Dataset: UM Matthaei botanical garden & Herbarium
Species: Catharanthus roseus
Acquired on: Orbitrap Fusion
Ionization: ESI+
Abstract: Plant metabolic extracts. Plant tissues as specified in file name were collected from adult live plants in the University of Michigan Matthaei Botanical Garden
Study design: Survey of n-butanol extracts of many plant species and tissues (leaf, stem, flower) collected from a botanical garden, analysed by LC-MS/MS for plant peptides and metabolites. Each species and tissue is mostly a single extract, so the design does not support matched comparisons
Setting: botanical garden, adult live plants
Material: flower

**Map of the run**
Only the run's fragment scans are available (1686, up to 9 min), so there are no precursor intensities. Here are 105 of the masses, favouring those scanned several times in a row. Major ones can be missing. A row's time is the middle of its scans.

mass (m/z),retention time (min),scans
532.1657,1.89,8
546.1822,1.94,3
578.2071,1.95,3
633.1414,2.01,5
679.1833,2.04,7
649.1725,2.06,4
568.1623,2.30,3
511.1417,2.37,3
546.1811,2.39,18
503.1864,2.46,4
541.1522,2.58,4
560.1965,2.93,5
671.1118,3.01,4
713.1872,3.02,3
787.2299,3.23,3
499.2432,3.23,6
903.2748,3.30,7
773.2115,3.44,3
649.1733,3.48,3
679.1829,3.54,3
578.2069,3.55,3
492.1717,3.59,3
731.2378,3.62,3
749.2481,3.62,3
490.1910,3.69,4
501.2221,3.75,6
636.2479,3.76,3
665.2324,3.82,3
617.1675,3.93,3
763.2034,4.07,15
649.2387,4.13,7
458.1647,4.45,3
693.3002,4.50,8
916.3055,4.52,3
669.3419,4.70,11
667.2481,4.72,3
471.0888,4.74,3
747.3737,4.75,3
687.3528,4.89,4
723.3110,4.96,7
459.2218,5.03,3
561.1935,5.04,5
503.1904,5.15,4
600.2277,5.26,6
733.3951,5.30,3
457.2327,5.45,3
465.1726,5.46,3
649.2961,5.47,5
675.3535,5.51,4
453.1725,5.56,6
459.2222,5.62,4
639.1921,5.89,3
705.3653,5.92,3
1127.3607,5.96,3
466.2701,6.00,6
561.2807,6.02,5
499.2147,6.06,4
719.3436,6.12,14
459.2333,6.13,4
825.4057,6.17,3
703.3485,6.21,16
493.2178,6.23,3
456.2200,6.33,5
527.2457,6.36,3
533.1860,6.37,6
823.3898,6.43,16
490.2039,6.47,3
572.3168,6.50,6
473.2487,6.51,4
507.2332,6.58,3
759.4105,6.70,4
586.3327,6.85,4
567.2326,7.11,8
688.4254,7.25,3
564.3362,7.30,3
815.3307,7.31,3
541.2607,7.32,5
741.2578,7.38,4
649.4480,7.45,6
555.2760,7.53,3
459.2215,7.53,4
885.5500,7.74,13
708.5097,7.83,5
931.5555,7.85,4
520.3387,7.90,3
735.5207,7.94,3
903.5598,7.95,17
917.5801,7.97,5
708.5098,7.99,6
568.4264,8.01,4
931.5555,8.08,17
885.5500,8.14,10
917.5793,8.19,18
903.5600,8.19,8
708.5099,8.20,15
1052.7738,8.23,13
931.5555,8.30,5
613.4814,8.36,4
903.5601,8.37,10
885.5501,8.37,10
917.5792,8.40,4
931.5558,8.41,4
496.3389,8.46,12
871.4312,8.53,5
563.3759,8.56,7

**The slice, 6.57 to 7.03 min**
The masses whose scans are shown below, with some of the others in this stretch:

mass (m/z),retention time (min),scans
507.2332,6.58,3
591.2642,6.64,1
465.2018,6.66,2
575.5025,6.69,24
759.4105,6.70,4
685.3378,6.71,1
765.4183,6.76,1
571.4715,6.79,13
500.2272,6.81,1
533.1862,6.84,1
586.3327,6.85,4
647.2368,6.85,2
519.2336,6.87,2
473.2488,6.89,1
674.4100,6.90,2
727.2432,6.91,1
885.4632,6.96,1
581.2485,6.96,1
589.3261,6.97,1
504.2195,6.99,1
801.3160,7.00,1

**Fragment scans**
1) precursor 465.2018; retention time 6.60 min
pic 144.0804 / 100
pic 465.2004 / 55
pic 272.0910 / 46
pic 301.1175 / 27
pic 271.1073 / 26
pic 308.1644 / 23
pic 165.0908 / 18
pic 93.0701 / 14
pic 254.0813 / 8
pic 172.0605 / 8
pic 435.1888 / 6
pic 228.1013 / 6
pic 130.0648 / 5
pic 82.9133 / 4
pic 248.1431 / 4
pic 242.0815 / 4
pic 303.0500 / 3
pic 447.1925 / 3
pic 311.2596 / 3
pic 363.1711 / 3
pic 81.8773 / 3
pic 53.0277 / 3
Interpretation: Ion C26H29N2O6+, likely [M+H]+ of C26H28N2O6; structure open.
Assigned peaks:
  465.2004 C26H29N2O6+ (precursor)
  308.1644 C20H22NO2+
  301.1175 C16H17N2O4+
  272.0910 C15H14NO4+
  271.1073 C15H15N2O3+
  254.0813 C15H12NO3+
  228.1013 C14H14NO2+
  172.0605 C7H10NO4+
  165.0908 C10H13O2+
  144.0804 C10H10N+
  130.0648 C9H8N+
  93.0701 C7H9+

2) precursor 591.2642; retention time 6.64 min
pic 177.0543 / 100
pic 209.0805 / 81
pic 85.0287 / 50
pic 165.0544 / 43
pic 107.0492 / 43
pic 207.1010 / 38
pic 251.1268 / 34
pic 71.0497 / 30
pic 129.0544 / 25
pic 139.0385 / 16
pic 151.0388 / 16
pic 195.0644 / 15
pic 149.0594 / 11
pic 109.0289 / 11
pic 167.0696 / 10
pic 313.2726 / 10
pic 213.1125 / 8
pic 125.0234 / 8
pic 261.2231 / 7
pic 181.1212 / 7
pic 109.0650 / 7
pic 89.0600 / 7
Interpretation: Best ion formula, uncertain: C27H43O14+. Another ion of the same compound would help confirm this.
Assigned peaks:
  313.2726 C19H37O3+
  251.1268 C14H19O4+
  213.1125 C11H17O4+
  209.0805 C11H13O4+
  207.1010 C12H15O3+
  195.0644 C10H11O4+
  181.1212 C11H17O2+
  177.0543 C10H9O3+
  167.0696 C9H11O3+
  165.0544 C9H9O3+
  151.0388 C8H7O3+
  149.0594 C9H9O2+
  139.0385 C7H7O3+
  129.0544 C6H9O3+
  125.0234 C6H5O3+
  109.0650 C7H9O+
  109.0289 C6H5O2+
  107.0492 C7H7O+
  89.0600 C4H9O2+
  85.0287 C4H5O2+
  71.0497 C4H7O+

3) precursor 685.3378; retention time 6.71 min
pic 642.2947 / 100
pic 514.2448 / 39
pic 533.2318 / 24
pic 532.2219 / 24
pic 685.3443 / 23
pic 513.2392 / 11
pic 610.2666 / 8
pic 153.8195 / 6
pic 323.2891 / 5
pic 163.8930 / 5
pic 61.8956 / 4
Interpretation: Best ion formula, uncertain: C42H45N4O5+. This scan alone may not settle the call.
Assigned peaks:
  685.3443 C42H45N4O5+ (precursor)
  642.2947 C40H40N3O5+ loss of C2H5N
  610.2666 C39H36N3O4+ loss of C3H9NO
  533.2318 C35H33O5+
  532.2219 C33H30N3O4+
  514.2448 C31H34N2O5+•
  513.2392 C31H33N2O5+

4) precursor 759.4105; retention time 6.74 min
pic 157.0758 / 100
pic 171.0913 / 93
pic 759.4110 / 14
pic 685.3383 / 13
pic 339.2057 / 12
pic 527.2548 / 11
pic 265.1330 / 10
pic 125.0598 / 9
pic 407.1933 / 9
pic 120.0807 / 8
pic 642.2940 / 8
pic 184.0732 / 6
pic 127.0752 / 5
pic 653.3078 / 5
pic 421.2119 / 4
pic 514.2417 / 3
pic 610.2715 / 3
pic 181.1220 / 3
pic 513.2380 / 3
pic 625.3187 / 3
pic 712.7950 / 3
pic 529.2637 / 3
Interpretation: Low-mass fragments fit 171.0913 C11H11N2+, 157.0758 C10H9N2+, 127.0752 C7H11O2+, 125.0598 C7H9O2+, 120.0807 C8H10N+.

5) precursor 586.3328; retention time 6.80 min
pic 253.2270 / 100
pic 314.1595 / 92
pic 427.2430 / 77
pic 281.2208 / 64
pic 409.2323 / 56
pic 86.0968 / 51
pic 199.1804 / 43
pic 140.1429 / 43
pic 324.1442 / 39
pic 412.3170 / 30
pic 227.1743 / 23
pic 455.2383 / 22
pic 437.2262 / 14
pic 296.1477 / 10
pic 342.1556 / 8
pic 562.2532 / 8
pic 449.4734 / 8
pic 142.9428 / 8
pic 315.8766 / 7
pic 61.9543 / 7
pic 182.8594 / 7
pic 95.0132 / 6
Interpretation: Low-mass fragments fit 140.1429 C9H18N+, 95.0132 C5H3O2+, 86.0968 C5H12N+.

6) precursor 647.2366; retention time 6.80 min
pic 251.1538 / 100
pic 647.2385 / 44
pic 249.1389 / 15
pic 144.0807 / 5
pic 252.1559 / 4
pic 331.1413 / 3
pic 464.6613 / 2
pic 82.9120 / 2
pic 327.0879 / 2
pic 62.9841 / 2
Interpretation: Best ion formula, uncertain: C32H39O14+. This scan alone may not settle the call. Much of the strong signal is not assigned to this ion.

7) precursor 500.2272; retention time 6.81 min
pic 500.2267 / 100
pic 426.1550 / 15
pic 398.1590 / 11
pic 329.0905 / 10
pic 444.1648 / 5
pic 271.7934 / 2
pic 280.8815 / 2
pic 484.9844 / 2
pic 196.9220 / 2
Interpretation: Precursor loses C4H8 to 444.1648. Tentative formulas, best first: C27H34NO8+, score 0.66. If C27H34NO8+: fragment formulas: 444.1648 C23H26NO8+, 426.1550 C23H24NO7+, 398.1590 C22H24NO6+.

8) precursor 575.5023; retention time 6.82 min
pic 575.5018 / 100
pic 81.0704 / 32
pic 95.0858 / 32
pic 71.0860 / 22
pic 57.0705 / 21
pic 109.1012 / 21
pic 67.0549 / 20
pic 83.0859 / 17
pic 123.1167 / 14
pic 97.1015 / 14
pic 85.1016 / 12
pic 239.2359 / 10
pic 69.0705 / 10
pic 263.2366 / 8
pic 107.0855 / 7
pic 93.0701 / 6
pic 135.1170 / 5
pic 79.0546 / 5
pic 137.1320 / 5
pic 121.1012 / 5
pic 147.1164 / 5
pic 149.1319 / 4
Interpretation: Ion C37H67O4+, likely [M+H-H2O]+ of C37H68O5; structure open.
Assigned peaks:
  575.5018 C37H67O4+ (precursor)
  263.2366 C18H31O+
  239.2359 C16H31O+
  149.1319 C11H17+
  147.1164 C11H15+
  137.1320 C10H17+
  135.1170 C10H15+
  123.1167 C9H15+
  121.1012 C9H13+
  109.1012 C8H13+
  107.0855 C8H11+
  97.1015 C7H13+
  95.0858 C7H11+
  93.0701 C7H9+
  85.1016 C6H13+
  83.0859 C6H11+
  81.0704 C6H9+
  79.0546 C6H7+
  71.0860 C5H11+
  69.0705 C5H9+
  67.0549 C5H7+
  57.0705 C4H9+

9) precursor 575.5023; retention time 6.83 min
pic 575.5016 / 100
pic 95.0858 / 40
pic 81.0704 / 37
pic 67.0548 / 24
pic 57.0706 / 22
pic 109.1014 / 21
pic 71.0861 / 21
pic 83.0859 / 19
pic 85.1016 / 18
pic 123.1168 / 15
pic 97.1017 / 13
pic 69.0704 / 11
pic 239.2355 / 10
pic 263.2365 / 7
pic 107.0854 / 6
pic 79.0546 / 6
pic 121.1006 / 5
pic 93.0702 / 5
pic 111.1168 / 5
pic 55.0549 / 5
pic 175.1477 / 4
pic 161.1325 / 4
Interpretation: Ion C37H67O4+, likely [M+H-H2O]+ of C37H68O5; structure open. Class: Glycerolipids.
Assigned peaks:
  575.5016 C37H67O4+ (precursor)
  263.2365 C18H31O+
  239.2355 C16H31O+
  175.1477 C13H19+
  161.1325 C12H17+
  123.1168 C9H15+
  121.1006 C9H13+
  111.1168 C8H15+
  109.1014 C8H13+
  107.0854 C8H11+
  97.1017 C7H13+
  95.0858 C7H11+
  93.0702 C7H9+
  85.1016 C6H13+
  83.0859 C6H11+
  81.0704 C6H9+
  79.0546 C6H7+
  71.0861 C5H11+
  69.0704 C5H9+
  67.0548 C5H7+
  57.0706 C4H9+
  55.0549 C4H7+

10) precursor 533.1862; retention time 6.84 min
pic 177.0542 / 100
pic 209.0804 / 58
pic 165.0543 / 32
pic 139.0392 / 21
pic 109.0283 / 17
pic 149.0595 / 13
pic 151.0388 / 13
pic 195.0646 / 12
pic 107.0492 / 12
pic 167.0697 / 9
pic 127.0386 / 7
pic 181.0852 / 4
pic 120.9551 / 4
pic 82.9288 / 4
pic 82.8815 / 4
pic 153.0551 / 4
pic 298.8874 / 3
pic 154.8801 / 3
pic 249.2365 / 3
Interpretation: Composition C23H33O14+; not identified further.
Assigned peaks:
  209.0804 C11H13O4+
  195.0646 C10H11O4+
  177.0542 C10H9O3+
  167.0697 C9H11O3+
  165.0543 C9H9O3+
  151.0388 C8H7O3+
  149.0595 C9H9O2+
  139.0392 C7H7O3+
  127.0386 C6H7O3+
  109.0283 C6H5O2+
  107.0492 C7H7O+

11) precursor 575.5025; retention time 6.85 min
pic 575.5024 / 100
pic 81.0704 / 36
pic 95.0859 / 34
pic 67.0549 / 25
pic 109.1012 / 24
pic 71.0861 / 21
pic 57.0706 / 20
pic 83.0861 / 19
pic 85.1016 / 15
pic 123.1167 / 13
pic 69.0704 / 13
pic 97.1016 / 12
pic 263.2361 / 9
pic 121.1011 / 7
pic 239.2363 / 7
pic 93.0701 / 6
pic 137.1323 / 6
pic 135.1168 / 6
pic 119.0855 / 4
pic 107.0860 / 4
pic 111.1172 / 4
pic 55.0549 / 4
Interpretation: Ion C37H67O4+, likely [M+H-H2O]+ of C37H68O5; structure open.
Assigned peaks:
  575.5024 C37H67O4+ (precursor)
  263.2361 C18H31O+
  239.2363 C16H31O+
  137.1323 C10H17+
  135.1168 C10H15+
  123.1167 C9H15+
  121.1011 C9H13+
  119.0855 C9H11+
  111.1172 C8H15+
  109.1012 C8H13+
  107.0860 C8H11+
  97.1016 C7H13+
  95.0859 C7H11+
  93.0701 C7H9+
  85.1016 C6H13+
  83.0861 C6H11+
  81.0704 C6H9+
  71.0861 C5H11+
  69.0704 C5H9+
  67.0549 C5H7+
  57.0706 C4H9+
  55.0549 C4H7+

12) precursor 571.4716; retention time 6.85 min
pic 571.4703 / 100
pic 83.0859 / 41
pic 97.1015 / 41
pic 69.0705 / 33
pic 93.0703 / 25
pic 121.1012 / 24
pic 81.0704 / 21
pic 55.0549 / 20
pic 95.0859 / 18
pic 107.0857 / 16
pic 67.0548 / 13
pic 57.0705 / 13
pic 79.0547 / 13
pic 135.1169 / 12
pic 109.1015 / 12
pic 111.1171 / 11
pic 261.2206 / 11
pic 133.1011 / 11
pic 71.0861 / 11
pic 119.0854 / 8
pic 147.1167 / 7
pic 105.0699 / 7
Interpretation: Composition C37H63O4+; not identified further.
Assigned peaks:
  571.4703 C37H63O4+ (precursor)
  261.2206 C18H29O+
  147.1167 C11H15+
  135.1169 C10H15+
  133.1011 C10H13+
  121.1012 C9H13+
  119.0854 C9H11+
  111.1171 C8H15+
  109.1015 C8H13+
  107.0857 C8H11+
  105.0699 C8H9+
  97.1015 C7H13+
  95.0859 C7H11+
  93.0703 C7H9+
  83.0859 C6H11+
  81.0704 C6H9+
  79.0547 C6H7+
  71.0861 C5H11+
  69.0705 C5H9+
  67.0548 C5H7+
  57.0705 C4H9+
  55.0549 C4H7+

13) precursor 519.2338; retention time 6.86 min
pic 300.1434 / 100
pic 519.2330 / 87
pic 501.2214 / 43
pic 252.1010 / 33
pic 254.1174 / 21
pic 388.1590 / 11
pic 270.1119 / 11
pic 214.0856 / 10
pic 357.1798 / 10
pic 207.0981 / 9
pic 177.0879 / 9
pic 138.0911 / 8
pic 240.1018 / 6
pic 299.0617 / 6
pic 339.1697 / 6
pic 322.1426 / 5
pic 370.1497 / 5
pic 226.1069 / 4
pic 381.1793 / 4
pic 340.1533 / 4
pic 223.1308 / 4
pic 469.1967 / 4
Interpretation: Precursor loses H2O to 501.2214.

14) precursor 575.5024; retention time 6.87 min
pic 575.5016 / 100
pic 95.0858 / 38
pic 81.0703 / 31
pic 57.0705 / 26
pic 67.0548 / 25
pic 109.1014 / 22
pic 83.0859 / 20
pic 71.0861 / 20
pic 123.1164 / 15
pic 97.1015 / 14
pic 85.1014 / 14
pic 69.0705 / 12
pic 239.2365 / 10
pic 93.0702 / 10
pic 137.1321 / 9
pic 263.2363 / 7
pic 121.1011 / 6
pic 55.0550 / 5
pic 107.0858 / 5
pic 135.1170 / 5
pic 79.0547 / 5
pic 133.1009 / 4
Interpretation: Ion C37H67O4+, likely [M+H-H2O]+ of C37H68O5; structure open. Class: Glycerolipids.
Assigned peaks:
  575.5016 C37H67O4+ (precursor)
  263.2363 C18H31O+
  239.2365 C16H31O+
  137.1321 C10H17+
  135.1170 C10H15+
  133.1009 C10H13+
  123.1164 C9H15+
  121.1011 C9H13+
  109.1014 C8H13+
  107.0858 C8H11+
  97.1015 C7H13+
  95.0858 C7H11+
  93.0702 C7H9+
  85.1014 C6H13+
  83.0859 C6H11+
  81.0703 C6H9+
  79.0547 C6H7+
  71.0861 C5H11+
  69.0705 C5H9+
  67.0548 C5H7+
  57.0705 C4H9+
  55.0550 C4H7+

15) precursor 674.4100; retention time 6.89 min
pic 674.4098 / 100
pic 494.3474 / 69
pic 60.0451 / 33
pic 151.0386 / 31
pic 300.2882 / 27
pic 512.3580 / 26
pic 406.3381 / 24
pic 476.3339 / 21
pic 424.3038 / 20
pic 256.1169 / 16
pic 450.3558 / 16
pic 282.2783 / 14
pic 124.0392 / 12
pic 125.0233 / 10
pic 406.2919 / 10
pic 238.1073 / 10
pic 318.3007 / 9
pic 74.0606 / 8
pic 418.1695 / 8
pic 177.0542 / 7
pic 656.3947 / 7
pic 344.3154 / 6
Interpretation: Best ion formula, uncertain: C34H60NO12+.
Assigned peaks:
  674.4098 C34H60NO12+ (precursor)
  512.3580 C28H50NO7+
  494.3474 C28H48NO6+
  450.3558 C27H48NO4+
  424.3038 C24H42NO5+
  418.1695 C18H28NO10+
  344.3154 C20H42NO3+
  318.3007 C18H40NO3+
  300.2882 C18H38NO2+
  282.2783 C18H36NO+
  256.1169 C12H18NO5+
  238.1073 C12H16NO4+
  177.0542 C10H9O3+
  151.0386 C8H7O3+
  125.0233 C6H5O3+
  124.0392 C6H6NO2+
  74.0606 C3H8NO+
  60.0451 C2H6NO+

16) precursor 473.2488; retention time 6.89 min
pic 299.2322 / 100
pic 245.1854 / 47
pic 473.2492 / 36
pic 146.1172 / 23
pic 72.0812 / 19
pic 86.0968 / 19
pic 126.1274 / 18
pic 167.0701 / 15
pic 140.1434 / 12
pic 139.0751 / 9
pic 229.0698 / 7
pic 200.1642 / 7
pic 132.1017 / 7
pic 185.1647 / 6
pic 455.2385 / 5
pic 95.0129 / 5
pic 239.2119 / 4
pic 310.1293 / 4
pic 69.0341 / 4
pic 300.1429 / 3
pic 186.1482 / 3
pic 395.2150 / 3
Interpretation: Tentative formulas, best first: C22H37N2O9+, score 0.67. Top candidate: [M+H]+ of C22H36N2O9. If C22H37N2O9+: peaks explained: 455.2385 C22H35N2O8+, 299.2322 C16H31N2O3+, 245.1854 C12H25N2O3+, 239.2119 C14H27N2O+, 229.0698 C10H13O6+, 200.1642 C11H22NO2+, 185.1647 C10H21N2O+, 167.0701 C9H11O3+, 146.1172 C7H16NO2+, 140.1434 C9H18N+, 139.0751 C8H11O2+, 132.1017 C6H14NO2+, 126.1274 C8H16N+, 95.0129 C5H3O2+, 86.0968 C5H12N+, 72.0812 C4H10N+.

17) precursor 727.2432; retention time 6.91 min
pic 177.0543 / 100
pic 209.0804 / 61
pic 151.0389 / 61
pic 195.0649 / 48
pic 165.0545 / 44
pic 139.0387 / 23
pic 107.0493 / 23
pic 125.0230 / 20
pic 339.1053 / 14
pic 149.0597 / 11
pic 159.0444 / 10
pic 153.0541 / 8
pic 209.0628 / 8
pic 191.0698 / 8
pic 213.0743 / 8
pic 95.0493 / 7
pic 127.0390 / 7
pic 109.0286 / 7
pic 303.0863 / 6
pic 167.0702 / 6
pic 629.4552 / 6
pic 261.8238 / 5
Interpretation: Ion C33H43O18+, likely [M+H]+ of C33H42O18; structure open.
Assigned peaks:
  303.0863 C16H15O6+
  209.0804 C11H13O4+
  195.0649 C10H11O4+
  191.0698 C11H11O3+
  177.0543 C10H9O3+
  167.0702 C9H11O3+
  165.0545 C9H9O3+
  159.0444 C10H7O2+
  153.0541 C8H9O3+
  151.0389 C8H7O3+
  149.0597 C9H9O2+
  139.0387 C7H7O3+
  127.0390 C6H7O3+
  125.0230 C6H5O3+
  109.0286 C6H5O2+
  107.0493 C7H7O+
  95.0493 C6H7O+

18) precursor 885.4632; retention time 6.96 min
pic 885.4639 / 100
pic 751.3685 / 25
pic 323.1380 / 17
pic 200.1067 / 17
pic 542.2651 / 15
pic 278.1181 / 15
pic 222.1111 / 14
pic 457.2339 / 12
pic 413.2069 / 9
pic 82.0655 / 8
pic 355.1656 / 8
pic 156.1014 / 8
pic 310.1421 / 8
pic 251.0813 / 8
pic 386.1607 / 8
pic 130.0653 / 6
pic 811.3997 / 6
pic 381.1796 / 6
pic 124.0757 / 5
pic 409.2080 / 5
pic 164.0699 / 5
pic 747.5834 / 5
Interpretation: Low-mass fragments fit 130.0653 C9H8N+, 124.0757 C7H10NO+, 82.0655 C5H8N+.

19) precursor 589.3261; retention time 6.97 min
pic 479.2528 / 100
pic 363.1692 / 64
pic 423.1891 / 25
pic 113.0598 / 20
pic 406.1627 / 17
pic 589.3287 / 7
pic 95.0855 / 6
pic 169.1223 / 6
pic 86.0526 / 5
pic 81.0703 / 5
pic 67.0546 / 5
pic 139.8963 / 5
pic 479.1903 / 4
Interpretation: Low-mass fragments fit 169.1223 C10H17O2+, 113.0598 C6H9O2+, 95.0855 C7H11+.

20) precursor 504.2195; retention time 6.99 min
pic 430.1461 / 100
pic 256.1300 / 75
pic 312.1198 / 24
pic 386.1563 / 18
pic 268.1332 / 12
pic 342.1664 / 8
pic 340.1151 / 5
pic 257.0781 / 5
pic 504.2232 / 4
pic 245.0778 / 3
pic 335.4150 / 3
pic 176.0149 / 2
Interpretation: Tentative formulas, best first: C24H35NNaO9+, score 0.21.

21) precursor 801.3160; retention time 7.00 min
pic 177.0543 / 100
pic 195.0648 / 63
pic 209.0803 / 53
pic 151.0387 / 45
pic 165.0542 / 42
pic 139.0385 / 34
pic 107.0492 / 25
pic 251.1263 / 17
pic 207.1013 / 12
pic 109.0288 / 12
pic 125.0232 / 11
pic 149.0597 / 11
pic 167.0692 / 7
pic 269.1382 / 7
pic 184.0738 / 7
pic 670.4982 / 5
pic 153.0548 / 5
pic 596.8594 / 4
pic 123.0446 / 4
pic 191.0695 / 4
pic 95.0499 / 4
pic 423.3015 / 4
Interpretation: Low-mass fragments fit 125.0232 C6H5O3+, 109.0288 C6H5O2+, 107.0492 C7H7O+.

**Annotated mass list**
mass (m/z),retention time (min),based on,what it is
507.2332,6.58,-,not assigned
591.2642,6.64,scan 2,tentatively C27H43O14+
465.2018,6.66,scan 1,probably C26H28N2O6 [M+H]+
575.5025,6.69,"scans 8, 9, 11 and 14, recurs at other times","probably C37H68O5 [M+H-H2O]+ (perhaps background, or a peak's tail)"
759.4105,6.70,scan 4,not assigned
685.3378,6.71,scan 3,tentatively C42H45N4O5+
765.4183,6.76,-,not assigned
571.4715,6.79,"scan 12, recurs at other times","C37H63O4+ (perhaps background, or a peak's tail)"
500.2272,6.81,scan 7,not assigned
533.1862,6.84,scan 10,C23H33O14+
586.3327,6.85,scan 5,not assigned
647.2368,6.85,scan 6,tentatively C32H39O14+ (the spectrum may be mixed)
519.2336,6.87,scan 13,not assigned
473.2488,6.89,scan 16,not assigned
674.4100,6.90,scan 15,tentatively C34H60NO12+
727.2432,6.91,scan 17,probably C33H42O18 [M+H]+
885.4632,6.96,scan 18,not assigned
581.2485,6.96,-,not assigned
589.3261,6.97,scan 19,not assigned
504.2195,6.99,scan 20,not assigned
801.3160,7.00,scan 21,not assigned